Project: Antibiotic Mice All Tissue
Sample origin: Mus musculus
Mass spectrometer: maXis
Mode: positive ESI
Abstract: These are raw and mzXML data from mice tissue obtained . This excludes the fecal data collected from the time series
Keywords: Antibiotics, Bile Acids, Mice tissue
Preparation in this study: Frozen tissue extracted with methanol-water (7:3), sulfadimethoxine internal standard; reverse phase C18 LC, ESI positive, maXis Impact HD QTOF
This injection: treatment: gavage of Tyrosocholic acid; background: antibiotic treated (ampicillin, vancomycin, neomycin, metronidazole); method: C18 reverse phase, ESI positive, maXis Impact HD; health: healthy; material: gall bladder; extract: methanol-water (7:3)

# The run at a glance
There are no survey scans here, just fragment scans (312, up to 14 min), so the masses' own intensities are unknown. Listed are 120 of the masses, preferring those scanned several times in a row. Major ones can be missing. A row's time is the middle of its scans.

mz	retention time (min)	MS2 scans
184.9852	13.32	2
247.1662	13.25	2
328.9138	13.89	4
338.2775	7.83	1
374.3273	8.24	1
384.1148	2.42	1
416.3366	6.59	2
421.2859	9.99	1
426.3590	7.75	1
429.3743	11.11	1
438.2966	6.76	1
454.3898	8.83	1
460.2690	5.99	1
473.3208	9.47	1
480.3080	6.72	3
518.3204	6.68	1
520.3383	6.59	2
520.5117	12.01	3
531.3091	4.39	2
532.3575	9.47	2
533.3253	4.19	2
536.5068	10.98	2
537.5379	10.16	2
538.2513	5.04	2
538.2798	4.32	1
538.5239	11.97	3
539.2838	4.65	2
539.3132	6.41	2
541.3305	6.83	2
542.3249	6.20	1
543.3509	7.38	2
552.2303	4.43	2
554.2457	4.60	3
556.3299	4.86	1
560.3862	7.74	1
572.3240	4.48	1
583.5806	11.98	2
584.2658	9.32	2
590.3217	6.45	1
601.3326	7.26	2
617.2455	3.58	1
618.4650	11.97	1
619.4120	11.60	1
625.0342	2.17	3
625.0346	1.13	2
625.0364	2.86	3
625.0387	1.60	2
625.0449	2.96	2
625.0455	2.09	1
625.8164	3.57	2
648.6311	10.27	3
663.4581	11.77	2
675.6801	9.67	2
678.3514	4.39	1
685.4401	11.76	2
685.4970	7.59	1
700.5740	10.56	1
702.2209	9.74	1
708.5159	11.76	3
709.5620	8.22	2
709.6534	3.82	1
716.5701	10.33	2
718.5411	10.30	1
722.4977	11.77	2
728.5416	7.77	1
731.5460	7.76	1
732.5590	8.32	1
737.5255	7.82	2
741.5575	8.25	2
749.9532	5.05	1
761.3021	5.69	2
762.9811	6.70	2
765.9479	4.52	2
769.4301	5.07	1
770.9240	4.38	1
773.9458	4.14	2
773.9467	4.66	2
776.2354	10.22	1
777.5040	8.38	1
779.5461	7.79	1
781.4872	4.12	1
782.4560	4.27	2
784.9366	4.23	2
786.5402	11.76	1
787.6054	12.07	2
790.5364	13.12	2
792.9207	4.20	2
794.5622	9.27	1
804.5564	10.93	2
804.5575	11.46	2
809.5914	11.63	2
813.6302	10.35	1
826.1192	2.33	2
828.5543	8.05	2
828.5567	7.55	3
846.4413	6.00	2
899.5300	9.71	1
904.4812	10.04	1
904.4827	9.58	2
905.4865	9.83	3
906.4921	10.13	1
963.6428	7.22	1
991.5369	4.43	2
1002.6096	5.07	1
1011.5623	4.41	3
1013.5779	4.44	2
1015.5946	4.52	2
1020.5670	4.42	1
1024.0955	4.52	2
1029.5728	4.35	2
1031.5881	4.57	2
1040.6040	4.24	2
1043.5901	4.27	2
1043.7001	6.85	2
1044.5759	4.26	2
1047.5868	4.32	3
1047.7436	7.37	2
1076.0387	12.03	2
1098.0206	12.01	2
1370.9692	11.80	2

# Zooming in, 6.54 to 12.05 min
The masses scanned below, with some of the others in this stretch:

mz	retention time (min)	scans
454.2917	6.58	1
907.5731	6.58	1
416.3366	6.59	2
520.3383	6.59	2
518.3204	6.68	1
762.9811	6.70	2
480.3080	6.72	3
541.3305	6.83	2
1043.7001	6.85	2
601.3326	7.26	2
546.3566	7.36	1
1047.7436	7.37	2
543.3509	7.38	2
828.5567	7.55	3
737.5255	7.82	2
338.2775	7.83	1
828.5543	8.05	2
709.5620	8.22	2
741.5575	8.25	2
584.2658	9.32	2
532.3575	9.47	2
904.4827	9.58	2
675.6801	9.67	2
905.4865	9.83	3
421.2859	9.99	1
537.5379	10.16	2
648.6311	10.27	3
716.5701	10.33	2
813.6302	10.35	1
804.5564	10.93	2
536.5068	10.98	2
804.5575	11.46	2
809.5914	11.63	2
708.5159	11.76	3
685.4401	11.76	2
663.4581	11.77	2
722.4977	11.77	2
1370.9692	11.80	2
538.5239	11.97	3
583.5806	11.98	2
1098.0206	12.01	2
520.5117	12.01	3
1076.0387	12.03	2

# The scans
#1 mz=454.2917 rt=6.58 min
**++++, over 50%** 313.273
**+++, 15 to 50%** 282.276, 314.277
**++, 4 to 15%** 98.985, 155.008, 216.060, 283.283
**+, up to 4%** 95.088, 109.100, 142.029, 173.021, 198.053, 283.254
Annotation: Lipid: LPE 16:0 (C21H44NO7P, [M+H]+).
Peak formulas, by exact mass: 313.273: C19H37O3+ | 98.985: H4O4P+

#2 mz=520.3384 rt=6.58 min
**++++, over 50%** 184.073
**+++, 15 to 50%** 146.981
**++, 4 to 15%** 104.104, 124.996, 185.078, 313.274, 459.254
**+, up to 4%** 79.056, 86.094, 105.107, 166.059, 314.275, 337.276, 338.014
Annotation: A weak lead: LPC 18:2, C26H50NO7P, [M+H]+.
Peak formulas, by exact mass: 313.274: C19H37O3+ | 184.073: C5H15NO4P+

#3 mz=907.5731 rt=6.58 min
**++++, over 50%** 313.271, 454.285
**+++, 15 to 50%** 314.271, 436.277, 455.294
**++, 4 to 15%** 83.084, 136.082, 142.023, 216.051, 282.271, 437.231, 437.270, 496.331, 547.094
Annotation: Appears at about the same time as scan 1, and together they fit one molecule, C21H44NO7P, as [M+H]+ there and [2M+H]+ here. The ion is then C42H89N2O14P2+.
Peak formulas, by exact mass: 314.271: C18H36NO3+ | 313.271: C19H37O3+ | 216.051: C8H10NO6+ | 83.084: C6H11+

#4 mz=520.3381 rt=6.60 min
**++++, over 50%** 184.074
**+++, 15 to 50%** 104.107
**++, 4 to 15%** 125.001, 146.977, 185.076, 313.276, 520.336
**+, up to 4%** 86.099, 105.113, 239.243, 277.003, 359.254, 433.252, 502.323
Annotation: Ion C26H51NO7P+, likely [M+H]+ of C26H50NO7P; structure open. Class: Glycerophospholipids.
Peak formulas, by exact mass: 520.336: C26H51NO7P+ (precursor) | 313.276: C19H37O3+ | 125.001: C2H6O4P+ | 104.107: C5H14NO+

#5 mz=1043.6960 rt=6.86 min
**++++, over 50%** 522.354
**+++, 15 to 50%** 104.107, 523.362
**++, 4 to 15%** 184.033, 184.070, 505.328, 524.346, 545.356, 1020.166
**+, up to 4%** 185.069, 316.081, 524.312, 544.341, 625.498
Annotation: Composition C52H105N2O14P2+; not identified further. Some main peaks are unassigned, so the spectrum may be mixed.

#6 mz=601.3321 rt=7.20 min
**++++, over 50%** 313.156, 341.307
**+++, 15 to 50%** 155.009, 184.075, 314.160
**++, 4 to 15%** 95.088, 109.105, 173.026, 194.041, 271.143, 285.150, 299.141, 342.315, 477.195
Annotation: Likely the lipid LPI 18:0 (C27H53O12P, [M+H]+).
Peak formulas, by exact mass: 341.307: C21H41O3+ | 285.150: C18H21O3+ | 271.143: C14H24O3P+ | 155.009: C3H8O5P+

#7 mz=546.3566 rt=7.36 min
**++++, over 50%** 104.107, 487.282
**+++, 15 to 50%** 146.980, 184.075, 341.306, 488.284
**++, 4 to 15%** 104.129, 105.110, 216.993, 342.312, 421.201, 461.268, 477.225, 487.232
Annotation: C26H54NO7P, [M+Na]+: LPC 18:0 or an isomer (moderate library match). Class: lysophosphatidylcholine.
Peak formulas, by exact mass: 487.282: C23H45NaO7P+ | 341.306: C21H41O3+ | 104.107: C5H14NO+

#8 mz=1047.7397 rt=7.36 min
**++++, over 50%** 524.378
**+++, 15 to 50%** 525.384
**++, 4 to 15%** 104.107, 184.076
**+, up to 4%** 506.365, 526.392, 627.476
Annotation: Elutes with scan 7, and the two masses fit one molecule, C26H54NO7P, as [M+Na]+ there and [2M+H]+ here. The ion is then C52H109N2O14P2+.

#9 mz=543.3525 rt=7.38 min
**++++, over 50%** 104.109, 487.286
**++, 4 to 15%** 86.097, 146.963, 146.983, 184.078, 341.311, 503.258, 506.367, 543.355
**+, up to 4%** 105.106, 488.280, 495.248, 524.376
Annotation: Precursor loses C4H8 to 487.286. Low-mass fragments fit 104.109 C5H14NO+, 86.097 C5H12N+. No confident formula. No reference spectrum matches.

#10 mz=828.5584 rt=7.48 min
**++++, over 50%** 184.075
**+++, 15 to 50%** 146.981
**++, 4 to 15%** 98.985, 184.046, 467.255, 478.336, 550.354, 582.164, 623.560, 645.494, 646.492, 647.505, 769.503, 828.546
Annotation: Best ion formula, uncertain: C46H80NNaO8P+. Class: Glycerophospholipids.
Peak formulas, by exact mass: 828.546: C46H80NNaO8P+ (precursor) | 146.981: C2H5NaO4P+

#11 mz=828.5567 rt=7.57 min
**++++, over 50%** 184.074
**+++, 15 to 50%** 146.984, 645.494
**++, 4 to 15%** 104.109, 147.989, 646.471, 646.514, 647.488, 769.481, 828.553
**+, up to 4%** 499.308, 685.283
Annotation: Best ion formula, uncertain: C46H80NNaO8P+. Class: Glycerophospholipids. A better scan would help confirm this.
Peak formulas, by exact mass: 828.553: C46H80NNaO8P+ (precursor) | 769.481: C43H71NaO8P+ | 146.984: C4H4O4P+ | 104.109: C5H14NO+

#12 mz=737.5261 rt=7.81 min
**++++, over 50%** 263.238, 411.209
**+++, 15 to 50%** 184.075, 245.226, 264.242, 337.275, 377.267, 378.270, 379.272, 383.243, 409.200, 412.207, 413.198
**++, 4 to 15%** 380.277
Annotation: A weak lead: SM 36:6;O3, C41H73N2O7P, [M+H]+. A better scan would help confirm this.
Peak formulas, by exact mass: 263.238: C18H31O+ | 245.226: C18H29+

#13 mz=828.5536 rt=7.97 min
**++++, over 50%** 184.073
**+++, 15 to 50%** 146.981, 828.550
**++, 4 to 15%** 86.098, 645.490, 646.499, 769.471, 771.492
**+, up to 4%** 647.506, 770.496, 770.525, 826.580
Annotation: Best ion formula, uncertain: C46H80NNaO8P+. Class: Glycerophospholipids.
Peak formulas, by exact mass: 828.550: C46H80NNaO8P+ (precursor) | 771.492: C43H73NaO8P+ | 769.471: C43H71NaO8P+ | 146.981: C2H5NaO4P+ | 86.098: C5H12N+

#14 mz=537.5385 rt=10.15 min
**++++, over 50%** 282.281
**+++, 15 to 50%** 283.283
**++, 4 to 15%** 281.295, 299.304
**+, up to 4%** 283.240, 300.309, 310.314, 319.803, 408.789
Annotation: [M+H]+ of C34H68N2O2; a weak lead is N-[2-(hexadecanoylamino)ethyl]hexadecanamide, CCCCCCCCCCCCCCCC(=O)NCCNC(=O)CCCCCCCCCCCCCCC or something close to it. Class: Fatty Acyls.
Peak formulas, by exact mass: 299.304: C18H39N2O+ | 282.281: C18H36NO+ | 281.295: C18H37N2+

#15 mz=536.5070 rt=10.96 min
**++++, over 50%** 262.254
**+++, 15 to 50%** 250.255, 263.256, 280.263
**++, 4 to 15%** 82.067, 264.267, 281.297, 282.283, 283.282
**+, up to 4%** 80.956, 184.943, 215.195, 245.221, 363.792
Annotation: Best ion formula, uncertain: C34H66NO3+. Another ion of the same compound would help confirm this.
Peak formulas, by exact mass: 280.263: C18H34NO+ | 264.267: C18H34N+ | 262.254: C18H32N+ | 250.255: C17H32N+

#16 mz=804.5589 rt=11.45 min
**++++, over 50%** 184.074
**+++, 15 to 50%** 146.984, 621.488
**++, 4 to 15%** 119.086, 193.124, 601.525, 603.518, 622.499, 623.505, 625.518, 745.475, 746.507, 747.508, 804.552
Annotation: Likely the lipid PC 38:7 (C46H78NO8P, [M+H]+).
Peak formulas, by exact mass: 804.552: C46H79NO8P+ (precursor) | 746.507: C43H73NO7P+ | 745.475: C43H70O8P+ | 193.124: C12H17O2+ | 146.984: C4H4O4P+ | 119.086: C9H11+

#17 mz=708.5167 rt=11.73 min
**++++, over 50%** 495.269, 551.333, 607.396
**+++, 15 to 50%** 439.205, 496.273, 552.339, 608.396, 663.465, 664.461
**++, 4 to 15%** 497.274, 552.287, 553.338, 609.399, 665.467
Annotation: Precursor loses C2H7N to 663.465. Formula candidates: C44H70NO6+, score 0.08. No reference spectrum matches.

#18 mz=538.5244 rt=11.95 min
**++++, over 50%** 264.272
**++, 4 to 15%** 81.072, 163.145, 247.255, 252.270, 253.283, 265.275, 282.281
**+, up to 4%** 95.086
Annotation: Composition C34H68NO3+; not identified further. A better scan would help confirm this. Some main peaks are unassigned, so the spectrum may be mixed.

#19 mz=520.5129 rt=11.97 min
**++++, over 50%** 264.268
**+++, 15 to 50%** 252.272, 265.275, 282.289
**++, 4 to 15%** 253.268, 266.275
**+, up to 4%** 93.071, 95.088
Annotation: A weak lead: Cer 34:1;O2, C34H67NO3, [M+H-H2O]+.
Peak formulas, by exact mass: 264.268: C18H34N+

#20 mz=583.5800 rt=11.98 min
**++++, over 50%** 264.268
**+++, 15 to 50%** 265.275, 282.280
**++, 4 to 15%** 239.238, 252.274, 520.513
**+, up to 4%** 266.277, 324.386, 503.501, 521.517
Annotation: A weak lead: Cer 36:1;O2, C36H71NO3, [M+NH4]+.
Peak formulas, by exact mass: 520.513: C34H66NO2+ | 282.280: C18H36NO+ | 264.268: C18H34N+ | 239.238: C16H31O+

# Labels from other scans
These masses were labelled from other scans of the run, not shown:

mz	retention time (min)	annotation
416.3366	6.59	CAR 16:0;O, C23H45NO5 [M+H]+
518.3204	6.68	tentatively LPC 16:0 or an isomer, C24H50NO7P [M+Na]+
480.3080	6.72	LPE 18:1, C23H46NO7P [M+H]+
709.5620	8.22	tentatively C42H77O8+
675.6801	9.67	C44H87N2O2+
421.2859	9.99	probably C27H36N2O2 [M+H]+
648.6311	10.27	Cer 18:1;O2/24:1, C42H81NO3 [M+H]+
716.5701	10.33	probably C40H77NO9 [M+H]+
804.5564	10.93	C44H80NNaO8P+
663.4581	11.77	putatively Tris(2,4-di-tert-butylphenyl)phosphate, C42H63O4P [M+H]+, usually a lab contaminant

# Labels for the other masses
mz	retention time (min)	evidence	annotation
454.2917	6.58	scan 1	LPE 16:0, C21H44NO7P [M+H]+
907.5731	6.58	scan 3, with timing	probably [2M+H]+ of the molecule that gives 454.2917 (LPE 16:0)
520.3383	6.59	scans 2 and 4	tentatively LPC 18:2, C26H50NO7P [M+H]+
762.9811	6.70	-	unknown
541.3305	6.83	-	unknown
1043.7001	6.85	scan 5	probably C52H105N2O14P2+ (the spectrum may be mixed)
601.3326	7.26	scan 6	likely LPI 18:0, C27H53O12P [M+H]+
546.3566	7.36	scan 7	tentatively LPC 18:0 or an isomer, C26H54NO7P [M+Na]+
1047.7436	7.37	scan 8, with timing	probably [2M+H]+ of the molecule that gives 546.3566 (tentatively LPC 18:0 or an isomer)
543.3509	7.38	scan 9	unknown
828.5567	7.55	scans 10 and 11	tentatively C46H80NNaO8P+
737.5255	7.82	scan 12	tentatively SM 36:6;O3, C41H73N2O7P [M+H]+
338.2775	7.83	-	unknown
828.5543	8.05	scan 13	tentatively C46H80NNaO8P+
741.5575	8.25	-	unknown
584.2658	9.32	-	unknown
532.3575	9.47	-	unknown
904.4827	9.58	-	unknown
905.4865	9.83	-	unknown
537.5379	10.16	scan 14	tentatively N-[2-(hexadecanoylamino)ethyl]hexadecanamide or an isomer, C34H68N2O2 [M+H]+, usually a lab contaminant
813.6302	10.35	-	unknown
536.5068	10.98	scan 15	tentatively C34H66NO3+
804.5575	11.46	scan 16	likely PC 38:7, C46H78NO8P [M+H]+
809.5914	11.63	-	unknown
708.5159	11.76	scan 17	unknown
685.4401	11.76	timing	probably [M+Na]+ of the molecule that gives 663.4581 (putatively Tris(2,4-di-tert-butylphenyl)phosphate), usually a lab contaminant
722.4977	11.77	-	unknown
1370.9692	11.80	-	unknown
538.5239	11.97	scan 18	probably C34H68NO3+ (the spectrum may be mixed)
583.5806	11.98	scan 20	tentatively Cer 36:1;O2, C36H71NO3 [M+NH4]+
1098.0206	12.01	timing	probably [2M+Na]+ of the molecule that gives 520.5117 (tentatively Cer 34:1;O2)
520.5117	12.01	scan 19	tentatively Cer 34:1;O2, C34H67NO3 [M+H-H2O]+
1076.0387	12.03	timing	probably [2M+H]+ of the molecule that gives 520.5117 (tentatively Cer 34:1;O2)

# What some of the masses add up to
- At 6.58 min, 2 masses probably come from one molecule, LPE 16:0 (C21H44NO7P): 454.2917 [M+H]+ and 907.5731 [2M+H]+.
- At 7.36 min, 2 masses probably come from one molecule, tentatively LPC 18:0 or an isomer (C26H54NO7P): 546.3566 [M+Na]+ and 1047.7436 [2M+H]+.
- At 11.77 min, 2 masses probably come from one molecule, putatively Tris(2,4-di-tert-butylphenyl)phosphate (C42H63O4P), usually a lab contaminant: 663.4581 [M+H]+ and 685.4401 [M+Na]+.
- At 12.01 min, 3 masses probably come from one molecule, tentatively Cer 34:1;O2 (C34H67NO3): 520.5117 [M+H-H2O]+, 1076.0387 [2M+H]+ and 1098.0206 [2M+Na]+.